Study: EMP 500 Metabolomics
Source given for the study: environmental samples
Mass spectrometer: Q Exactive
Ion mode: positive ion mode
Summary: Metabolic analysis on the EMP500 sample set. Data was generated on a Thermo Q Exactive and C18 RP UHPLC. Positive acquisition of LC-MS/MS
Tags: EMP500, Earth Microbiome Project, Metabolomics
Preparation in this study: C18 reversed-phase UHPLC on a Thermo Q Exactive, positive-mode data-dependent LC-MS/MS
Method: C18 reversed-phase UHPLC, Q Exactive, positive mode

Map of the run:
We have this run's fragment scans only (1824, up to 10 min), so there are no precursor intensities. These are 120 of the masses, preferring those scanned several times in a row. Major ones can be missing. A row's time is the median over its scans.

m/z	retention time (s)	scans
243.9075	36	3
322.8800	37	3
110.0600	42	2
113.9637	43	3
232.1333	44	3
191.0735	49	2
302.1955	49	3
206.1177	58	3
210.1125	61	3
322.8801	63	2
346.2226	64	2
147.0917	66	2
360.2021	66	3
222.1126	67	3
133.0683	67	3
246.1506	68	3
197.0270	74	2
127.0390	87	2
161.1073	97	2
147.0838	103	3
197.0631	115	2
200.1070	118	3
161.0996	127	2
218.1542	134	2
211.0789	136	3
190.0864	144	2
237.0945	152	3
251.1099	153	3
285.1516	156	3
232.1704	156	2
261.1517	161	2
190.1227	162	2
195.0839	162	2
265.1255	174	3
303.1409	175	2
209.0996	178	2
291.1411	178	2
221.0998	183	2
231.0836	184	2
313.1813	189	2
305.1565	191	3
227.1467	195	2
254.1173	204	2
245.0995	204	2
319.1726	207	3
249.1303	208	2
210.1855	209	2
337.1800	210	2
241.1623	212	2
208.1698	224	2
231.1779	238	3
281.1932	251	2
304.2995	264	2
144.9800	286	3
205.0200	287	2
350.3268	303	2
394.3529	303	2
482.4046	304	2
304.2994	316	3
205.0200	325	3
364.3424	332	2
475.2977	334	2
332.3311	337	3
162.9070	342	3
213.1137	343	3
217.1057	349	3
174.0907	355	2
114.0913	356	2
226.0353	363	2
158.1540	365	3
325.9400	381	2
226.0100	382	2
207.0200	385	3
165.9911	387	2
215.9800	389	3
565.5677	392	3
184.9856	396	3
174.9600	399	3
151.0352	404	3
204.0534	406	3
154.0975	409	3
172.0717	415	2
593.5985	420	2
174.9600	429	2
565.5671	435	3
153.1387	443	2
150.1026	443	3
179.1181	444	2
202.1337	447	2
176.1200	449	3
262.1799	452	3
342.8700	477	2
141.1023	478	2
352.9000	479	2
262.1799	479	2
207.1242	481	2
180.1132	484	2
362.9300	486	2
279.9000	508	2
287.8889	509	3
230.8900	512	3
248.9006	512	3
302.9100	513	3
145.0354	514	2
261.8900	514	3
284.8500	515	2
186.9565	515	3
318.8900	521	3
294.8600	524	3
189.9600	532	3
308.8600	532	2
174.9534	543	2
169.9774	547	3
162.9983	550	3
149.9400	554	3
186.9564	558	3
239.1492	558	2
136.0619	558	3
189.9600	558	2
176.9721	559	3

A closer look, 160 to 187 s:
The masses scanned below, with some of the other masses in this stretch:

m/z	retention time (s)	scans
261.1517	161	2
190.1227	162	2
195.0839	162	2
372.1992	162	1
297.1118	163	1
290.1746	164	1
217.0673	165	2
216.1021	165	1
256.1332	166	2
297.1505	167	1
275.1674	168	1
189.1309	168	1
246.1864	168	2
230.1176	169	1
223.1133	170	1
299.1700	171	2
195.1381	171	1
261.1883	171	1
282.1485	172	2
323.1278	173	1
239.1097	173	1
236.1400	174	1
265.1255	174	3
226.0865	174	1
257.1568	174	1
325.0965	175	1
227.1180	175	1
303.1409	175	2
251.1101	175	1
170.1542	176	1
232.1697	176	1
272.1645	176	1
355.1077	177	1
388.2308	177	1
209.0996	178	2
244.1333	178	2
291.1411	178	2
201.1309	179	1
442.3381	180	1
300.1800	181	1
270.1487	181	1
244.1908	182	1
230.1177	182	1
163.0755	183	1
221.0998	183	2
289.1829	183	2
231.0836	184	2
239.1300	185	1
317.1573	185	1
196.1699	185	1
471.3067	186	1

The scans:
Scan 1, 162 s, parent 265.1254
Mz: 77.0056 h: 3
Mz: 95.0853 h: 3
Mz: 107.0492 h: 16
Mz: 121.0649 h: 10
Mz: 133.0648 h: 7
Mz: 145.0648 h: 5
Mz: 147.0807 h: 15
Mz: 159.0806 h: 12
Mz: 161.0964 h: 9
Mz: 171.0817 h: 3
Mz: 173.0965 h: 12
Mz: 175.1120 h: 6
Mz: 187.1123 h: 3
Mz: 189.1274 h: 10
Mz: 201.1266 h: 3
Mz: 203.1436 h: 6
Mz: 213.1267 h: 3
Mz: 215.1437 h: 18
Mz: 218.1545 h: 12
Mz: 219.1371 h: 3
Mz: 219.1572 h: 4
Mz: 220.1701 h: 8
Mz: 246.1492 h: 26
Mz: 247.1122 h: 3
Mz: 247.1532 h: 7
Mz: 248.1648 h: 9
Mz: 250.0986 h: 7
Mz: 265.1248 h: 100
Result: Assigned product ions: 215.1437 C15H19O+, 107.0492 C7H7O+. Ion formula probably C15H21O2S+. Estimated probability 0.55.

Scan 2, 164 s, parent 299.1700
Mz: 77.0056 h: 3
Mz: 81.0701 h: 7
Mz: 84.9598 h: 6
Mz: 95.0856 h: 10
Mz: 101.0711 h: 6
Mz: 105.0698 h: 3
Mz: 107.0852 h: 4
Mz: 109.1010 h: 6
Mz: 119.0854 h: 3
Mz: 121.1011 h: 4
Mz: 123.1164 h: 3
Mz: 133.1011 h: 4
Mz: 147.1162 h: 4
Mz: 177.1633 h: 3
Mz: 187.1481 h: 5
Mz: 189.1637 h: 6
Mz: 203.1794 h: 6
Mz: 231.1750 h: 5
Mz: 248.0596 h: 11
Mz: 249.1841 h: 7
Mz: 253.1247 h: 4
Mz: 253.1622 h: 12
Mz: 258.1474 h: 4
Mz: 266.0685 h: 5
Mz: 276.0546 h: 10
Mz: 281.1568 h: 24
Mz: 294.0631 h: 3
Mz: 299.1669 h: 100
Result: By mass alone: 101.0711 C4H9N2O+, 95.0856 C7H11+, 81.0701 C6H9+. Formula: undetermined. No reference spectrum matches.

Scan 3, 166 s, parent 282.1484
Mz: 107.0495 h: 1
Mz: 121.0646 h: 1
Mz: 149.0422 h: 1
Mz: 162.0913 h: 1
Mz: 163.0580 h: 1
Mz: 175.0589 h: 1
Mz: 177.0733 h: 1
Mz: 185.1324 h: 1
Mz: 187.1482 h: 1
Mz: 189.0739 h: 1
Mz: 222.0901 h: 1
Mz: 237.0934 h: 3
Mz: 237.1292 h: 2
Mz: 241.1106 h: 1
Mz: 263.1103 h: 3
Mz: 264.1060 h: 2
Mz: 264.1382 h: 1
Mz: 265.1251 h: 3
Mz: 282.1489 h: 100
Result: Losses from the precursor: H2O to 264.1382. Ion formula probably C18H20NO2+. This scan alone may not settle the call.

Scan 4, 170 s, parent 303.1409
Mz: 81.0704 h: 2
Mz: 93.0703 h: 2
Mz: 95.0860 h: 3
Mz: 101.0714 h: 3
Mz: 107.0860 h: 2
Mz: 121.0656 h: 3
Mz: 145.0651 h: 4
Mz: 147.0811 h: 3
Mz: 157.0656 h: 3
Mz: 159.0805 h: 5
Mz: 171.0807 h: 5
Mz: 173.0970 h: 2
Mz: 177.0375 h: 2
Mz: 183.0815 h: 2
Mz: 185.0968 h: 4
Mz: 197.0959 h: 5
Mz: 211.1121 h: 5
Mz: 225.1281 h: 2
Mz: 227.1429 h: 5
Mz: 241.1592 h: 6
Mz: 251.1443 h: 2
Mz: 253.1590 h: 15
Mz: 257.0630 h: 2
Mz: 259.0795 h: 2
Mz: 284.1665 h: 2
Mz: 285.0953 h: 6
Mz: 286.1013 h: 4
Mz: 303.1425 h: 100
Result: Reads as calcium adduct ion (CaC12H27N2O2S+). Estimated probability 0.52.

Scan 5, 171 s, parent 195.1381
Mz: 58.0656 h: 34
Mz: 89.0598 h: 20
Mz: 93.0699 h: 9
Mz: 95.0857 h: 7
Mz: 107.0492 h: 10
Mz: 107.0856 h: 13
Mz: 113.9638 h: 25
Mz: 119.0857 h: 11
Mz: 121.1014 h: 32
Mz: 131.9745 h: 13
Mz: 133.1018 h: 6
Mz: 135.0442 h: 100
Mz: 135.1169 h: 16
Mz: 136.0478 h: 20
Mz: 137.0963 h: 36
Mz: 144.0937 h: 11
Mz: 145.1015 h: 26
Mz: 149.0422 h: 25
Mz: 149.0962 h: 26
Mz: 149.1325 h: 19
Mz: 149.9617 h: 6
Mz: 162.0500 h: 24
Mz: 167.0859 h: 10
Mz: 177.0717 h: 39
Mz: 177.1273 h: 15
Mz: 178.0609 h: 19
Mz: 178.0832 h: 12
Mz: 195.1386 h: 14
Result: Losses from the precursor: H2O to 177.1273, CH2O2 to 149.1325, C2H6O to 149.0962, C2H4O2 to 135.1169. Fragments: 149.0962 C10H13O+, 145.1015 C11H13+, 137.0963 C9H13O+, 121.1014 C9H13+. The ion is C12H19O2+.

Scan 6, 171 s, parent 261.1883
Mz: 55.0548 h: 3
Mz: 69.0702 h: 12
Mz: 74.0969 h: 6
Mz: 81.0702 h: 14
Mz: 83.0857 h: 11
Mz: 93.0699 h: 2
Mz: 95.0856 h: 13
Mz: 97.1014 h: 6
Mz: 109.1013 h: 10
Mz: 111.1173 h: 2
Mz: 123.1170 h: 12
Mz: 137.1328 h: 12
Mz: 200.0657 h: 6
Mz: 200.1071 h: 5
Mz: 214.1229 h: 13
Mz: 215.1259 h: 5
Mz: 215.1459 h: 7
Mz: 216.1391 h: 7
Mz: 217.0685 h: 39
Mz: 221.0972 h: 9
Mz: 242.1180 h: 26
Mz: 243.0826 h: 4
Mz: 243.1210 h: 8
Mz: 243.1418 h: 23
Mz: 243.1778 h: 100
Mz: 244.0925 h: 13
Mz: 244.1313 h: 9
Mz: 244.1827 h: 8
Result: Losses from the precursor: H2O to 243.1778. By mass alone: 97.1014 C7H13+, 83.0857 C6H11+, 74.0969 C4H12N+, 69.0702 C5H9+. Formula: undetermined. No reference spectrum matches.

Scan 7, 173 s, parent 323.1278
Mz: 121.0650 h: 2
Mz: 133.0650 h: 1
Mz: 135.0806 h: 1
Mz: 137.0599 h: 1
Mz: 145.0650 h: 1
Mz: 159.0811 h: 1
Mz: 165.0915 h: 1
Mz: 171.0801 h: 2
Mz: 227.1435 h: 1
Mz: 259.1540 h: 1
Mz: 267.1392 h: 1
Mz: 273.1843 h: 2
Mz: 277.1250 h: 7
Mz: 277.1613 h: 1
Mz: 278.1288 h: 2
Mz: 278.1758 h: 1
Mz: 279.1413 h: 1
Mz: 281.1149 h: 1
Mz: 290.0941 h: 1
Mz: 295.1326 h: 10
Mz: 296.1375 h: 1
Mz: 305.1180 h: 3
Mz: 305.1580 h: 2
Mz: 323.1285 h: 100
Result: The ion is C20H19O4+. Estimated probability 0.98.

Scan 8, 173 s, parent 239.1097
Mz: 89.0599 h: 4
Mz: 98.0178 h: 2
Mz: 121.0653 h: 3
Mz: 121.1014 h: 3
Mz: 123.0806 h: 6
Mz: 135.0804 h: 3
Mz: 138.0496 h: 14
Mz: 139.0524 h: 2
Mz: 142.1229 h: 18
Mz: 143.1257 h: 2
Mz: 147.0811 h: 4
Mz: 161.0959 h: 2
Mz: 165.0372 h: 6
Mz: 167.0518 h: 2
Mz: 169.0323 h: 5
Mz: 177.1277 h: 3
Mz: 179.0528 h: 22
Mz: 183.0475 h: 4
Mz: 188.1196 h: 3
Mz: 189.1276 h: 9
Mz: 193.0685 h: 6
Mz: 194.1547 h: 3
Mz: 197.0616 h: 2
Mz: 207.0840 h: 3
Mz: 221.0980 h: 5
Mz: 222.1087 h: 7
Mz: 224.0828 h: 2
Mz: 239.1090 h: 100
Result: The ion is C13H19O2S+. Another ion of the same compound would help confirm this. Estimated probability 0.93.

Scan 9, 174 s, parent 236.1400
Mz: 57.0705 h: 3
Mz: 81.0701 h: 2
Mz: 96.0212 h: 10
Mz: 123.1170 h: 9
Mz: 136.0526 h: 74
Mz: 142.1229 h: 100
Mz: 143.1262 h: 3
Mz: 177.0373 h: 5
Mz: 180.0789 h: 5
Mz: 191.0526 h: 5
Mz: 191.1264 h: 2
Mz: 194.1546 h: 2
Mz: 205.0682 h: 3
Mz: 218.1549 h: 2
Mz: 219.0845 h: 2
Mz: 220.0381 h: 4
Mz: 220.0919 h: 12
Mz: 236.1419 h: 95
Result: Ion formula probably C11H23ClNO2+. This scan alone may not settle the call. Estimated probability 0.65.
Structure candidates for C11H22ClNO2 [M+H]+, most likely first: CC1(C)CC(O)CC(C)(C)N1OCCCl (in silico) 0.10 | none of these 0.90

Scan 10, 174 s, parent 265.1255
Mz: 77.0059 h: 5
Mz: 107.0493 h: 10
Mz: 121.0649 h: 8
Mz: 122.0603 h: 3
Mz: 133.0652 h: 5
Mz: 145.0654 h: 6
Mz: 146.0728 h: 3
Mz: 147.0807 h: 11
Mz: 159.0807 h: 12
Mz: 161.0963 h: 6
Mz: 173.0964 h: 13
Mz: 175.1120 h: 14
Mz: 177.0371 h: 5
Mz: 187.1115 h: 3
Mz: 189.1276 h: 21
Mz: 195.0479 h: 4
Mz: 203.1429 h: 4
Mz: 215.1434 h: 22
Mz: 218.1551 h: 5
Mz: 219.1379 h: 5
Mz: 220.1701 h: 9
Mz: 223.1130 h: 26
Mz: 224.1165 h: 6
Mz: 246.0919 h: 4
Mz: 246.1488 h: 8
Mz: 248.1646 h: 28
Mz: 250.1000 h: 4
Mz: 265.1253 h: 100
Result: Fragment formulas: 215.1434 C15H19O+, 189.1276 C13H17O+, 175.1120 C12H15O+, 173.0964 C12H13O+. Ion formula probably C15H21O2S+. Estimated probability 0.55.

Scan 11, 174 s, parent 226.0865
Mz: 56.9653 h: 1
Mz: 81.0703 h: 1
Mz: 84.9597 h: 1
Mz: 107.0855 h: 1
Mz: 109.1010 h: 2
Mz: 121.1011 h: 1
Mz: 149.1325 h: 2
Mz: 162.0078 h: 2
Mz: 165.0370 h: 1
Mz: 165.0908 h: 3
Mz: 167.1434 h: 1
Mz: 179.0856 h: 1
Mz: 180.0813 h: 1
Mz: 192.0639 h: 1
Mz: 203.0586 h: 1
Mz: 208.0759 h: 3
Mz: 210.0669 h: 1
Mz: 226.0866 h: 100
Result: Losses from the precursor: H2O to 208.0759, CH2O2 to 180.0813. Assigned ions: 208.0759 C14H10NO+, 180.0813 C13H10N+. Ion formula probably C14H12NO2+.

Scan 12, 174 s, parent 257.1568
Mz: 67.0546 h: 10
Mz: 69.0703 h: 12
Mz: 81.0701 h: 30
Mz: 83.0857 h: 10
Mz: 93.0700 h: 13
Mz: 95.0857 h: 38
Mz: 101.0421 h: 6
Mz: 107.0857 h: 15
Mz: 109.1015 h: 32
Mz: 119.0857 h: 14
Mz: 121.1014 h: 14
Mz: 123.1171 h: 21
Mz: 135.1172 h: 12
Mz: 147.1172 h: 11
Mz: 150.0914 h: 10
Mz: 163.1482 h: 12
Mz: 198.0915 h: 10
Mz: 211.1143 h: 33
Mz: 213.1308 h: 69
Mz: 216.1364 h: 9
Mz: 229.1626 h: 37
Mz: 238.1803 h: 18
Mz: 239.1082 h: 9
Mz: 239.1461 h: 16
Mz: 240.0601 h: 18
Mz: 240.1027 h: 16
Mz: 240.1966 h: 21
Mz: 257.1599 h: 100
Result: Losses from the precursor: H2O to 239.1461, CO to 229.1626, C2H6O to 211.1143. Assigned ions: 213.1308 C12H21OS+, 95.0857 C7H11+. Ion formula probably C14H25O2S+. Estimated probability 0.72.

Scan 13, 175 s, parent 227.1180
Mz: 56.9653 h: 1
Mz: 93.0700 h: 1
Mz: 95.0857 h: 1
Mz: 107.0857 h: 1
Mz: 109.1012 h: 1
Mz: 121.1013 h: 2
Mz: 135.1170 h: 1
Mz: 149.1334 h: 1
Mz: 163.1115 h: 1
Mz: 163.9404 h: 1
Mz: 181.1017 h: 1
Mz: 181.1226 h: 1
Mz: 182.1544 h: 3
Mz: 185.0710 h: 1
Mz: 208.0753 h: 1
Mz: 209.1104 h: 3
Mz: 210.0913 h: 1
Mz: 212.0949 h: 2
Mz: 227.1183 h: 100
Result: Losses from the precursor: NH3 to 210.0913, C3H6 to 185.0710. By mass alone: 135.1170 C10H15+, 121.1013 C9H13+, 109.1012 C8H13+, 95.0857 C7H11+, 93.0700 C7H9+. Formula: undetermined. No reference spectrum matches.

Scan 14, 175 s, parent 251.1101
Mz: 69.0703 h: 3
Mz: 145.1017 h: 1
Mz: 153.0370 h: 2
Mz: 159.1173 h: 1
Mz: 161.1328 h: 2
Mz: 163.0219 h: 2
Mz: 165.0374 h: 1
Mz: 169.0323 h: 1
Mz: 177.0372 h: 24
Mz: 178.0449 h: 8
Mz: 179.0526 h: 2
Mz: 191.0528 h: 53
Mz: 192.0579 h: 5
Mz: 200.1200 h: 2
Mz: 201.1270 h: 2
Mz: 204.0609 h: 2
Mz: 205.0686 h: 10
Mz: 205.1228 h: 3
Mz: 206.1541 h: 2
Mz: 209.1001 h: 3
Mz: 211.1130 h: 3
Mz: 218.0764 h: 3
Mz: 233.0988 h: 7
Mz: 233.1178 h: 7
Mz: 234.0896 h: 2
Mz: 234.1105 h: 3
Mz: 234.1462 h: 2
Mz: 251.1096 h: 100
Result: Assigned product ions: 205.0686 C12H13OS+, 191.0528 C11H11OS+, 177.0372 C10H9OS+. The ion is C14H19O2S+. Estimated probability 0.98.

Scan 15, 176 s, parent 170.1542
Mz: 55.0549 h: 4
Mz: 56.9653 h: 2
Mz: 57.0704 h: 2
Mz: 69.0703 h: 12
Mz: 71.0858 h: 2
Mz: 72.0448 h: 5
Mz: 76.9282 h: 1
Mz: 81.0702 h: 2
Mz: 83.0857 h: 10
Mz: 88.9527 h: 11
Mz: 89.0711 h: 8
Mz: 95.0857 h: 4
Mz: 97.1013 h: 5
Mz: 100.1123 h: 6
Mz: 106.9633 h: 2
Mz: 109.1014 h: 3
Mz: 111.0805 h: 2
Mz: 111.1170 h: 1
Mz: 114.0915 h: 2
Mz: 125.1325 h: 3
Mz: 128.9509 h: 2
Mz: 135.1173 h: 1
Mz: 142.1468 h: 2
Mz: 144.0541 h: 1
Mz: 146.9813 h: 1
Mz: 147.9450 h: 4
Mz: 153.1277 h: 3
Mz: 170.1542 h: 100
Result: Losses from the precursor: NH3 to 153.1277, CH3NO to 125.1325, C4H8 to 114.0915, C3H9N to 111.0805. Fragments: 83.0857 C6H11+, 69.0703 C5H9+. C10H20NO+; most likely C10H19NO as [M+H]+. No structure assigned. Estimated probability 0.79.

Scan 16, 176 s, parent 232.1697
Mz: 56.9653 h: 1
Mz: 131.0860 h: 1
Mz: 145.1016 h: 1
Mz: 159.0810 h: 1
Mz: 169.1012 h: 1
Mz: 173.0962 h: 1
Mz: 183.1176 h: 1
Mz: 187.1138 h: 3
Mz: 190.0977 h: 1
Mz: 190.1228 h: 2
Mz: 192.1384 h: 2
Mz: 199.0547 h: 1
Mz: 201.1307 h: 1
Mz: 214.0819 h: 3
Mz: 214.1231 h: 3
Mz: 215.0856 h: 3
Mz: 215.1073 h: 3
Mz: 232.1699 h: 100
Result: Losses from the precursor: C3H6 to 190.1228, C3H9N to 173.0962. The ion is C15H22NO+. Another ion of the same compound would help confirm this.

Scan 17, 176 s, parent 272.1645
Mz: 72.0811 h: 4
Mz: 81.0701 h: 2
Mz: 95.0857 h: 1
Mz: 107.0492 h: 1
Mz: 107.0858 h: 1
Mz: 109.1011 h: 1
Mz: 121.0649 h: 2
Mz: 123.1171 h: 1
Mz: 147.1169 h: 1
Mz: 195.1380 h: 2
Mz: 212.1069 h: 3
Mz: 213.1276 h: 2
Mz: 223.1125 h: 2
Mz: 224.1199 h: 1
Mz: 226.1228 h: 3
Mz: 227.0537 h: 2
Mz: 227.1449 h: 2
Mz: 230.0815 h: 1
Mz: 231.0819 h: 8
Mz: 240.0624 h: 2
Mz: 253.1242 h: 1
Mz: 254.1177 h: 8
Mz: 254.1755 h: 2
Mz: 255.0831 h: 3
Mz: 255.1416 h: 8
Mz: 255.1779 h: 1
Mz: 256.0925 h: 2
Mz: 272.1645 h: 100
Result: Losses from the precursor: C2H6O to 226.1228. The ion is C17H22NO2+. This scan alone may not settle the call.

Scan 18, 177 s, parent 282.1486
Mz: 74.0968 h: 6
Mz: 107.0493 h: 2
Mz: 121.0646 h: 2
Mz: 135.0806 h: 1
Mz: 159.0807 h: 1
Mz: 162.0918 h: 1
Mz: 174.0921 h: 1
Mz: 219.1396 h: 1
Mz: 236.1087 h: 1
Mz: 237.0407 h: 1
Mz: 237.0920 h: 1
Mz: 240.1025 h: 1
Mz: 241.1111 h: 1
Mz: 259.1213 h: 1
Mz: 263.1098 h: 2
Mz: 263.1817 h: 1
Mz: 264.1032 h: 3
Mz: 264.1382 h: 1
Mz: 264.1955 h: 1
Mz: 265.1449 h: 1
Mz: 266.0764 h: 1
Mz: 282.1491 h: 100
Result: Losses from the precursor: H2O to 264.1382, C2H7N to 237.0920. Ion formula probably C18H20NO2+. This scan alone may not settle the call. Estimated probability 0.70.

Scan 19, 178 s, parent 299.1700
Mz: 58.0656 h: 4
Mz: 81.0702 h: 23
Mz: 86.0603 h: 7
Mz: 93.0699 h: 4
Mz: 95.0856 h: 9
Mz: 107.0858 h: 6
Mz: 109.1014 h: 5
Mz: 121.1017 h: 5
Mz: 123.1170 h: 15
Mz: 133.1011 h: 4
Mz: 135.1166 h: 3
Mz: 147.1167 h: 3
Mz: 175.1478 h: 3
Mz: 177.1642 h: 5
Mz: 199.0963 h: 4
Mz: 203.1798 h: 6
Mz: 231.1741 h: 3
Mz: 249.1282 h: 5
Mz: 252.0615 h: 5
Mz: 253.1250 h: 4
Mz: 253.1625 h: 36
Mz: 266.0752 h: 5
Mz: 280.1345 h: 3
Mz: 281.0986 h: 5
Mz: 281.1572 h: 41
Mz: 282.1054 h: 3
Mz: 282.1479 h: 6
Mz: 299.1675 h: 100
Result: By mass alone: 121.1017 C9H13+, 95.0856 C7H11+, 93.0699 C7H9+, 86.0603 C4H8NO+, 81.0702 C6H9+. Formula: undetermined. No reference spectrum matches.

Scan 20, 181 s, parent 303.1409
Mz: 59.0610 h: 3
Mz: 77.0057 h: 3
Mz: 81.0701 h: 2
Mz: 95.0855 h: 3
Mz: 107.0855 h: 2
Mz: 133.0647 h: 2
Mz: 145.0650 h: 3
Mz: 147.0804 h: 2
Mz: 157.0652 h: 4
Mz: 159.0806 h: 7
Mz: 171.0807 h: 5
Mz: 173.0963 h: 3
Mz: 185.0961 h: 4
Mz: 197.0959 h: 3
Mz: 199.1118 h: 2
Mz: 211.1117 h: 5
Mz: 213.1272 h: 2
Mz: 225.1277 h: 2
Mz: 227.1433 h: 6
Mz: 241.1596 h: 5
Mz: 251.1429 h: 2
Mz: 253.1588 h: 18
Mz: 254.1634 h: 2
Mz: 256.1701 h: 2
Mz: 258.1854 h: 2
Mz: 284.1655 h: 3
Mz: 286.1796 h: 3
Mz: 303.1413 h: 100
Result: Reads as calcium adduct ion (CaC12H27N2O2S+). Estimated probability 0.52.

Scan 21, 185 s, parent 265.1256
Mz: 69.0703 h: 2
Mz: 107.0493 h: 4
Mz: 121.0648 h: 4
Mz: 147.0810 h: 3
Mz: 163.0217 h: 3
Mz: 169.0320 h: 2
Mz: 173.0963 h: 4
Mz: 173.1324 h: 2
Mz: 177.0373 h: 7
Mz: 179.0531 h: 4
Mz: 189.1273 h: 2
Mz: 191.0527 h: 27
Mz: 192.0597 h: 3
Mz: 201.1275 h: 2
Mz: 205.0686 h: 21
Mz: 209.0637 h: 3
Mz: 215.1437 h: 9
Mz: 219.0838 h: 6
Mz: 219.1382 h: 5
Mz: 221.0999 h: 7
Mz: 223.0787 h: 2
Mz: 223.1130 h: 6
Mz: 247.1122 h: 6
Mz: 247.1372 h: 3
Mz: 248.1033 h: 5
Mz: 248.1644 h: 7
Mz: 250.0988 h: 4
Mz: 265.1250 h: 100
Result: Losses from the precursor: C2H6O to 219.0838, C4H8 to 209.0637. Ion formula probably C15H21O2S+. Estimated probability 0.55.

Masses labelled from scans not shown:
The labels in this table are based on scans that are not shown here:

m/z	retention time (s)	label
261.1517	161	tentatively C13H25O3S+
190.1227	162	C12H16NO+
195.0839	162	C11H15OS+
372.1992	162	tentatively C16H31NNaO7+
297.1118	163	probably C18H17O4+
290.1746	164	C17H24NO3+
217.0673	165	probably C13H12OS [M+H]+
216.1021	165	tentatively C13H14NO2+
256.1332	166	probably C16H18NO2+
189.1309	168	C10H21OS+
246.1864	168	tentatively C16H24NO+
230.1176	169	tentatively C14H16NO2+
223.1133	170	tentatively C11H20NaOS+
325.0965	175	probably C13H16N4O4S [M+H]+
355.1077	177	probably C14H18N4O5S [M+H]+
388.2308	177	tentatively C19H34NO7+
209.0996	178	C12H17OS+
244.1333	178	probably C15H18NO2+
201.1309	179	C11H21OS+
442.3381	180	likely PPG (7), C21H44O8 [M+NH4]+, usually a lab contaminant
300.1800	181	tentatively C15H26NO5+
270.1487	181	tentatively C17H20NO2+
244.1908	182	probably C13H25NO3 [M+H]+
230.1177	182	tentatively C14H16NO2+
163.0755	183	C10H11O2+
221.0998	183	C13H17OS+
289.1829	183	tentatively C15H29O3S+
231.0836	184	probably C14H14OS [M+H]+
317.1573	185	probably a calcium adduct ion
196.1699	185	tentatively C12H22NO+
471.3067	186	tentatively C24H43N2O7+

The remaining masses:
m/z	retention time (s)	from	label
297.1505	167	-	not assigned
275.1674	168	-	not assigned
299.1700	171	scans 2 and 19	not assigned
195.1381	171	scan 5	probably C12H19O2+
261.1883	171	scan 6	not assigned
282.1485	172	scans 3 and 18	tentatively C18H20NO2+
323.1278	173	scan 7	C20H19O4+
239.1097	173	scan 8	probably C13H19O2S+
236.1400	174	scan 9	tentatively C11H23ClNO2+
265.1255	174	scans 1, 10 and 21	tentatively C15H21O2S+
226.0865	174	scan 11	tentatively C14H12NO2+
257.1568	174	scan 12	tentatively C14H25O2S+
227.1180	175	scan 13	not assigned
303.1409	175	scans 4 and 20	probably a calcium adduct ion
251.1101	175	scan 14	C14H19O2S+
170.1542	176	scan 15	probably C10H19NO [M+H]+
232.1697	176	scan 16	probably C15H22NO+
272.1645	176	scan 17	probably C17H22NO2+
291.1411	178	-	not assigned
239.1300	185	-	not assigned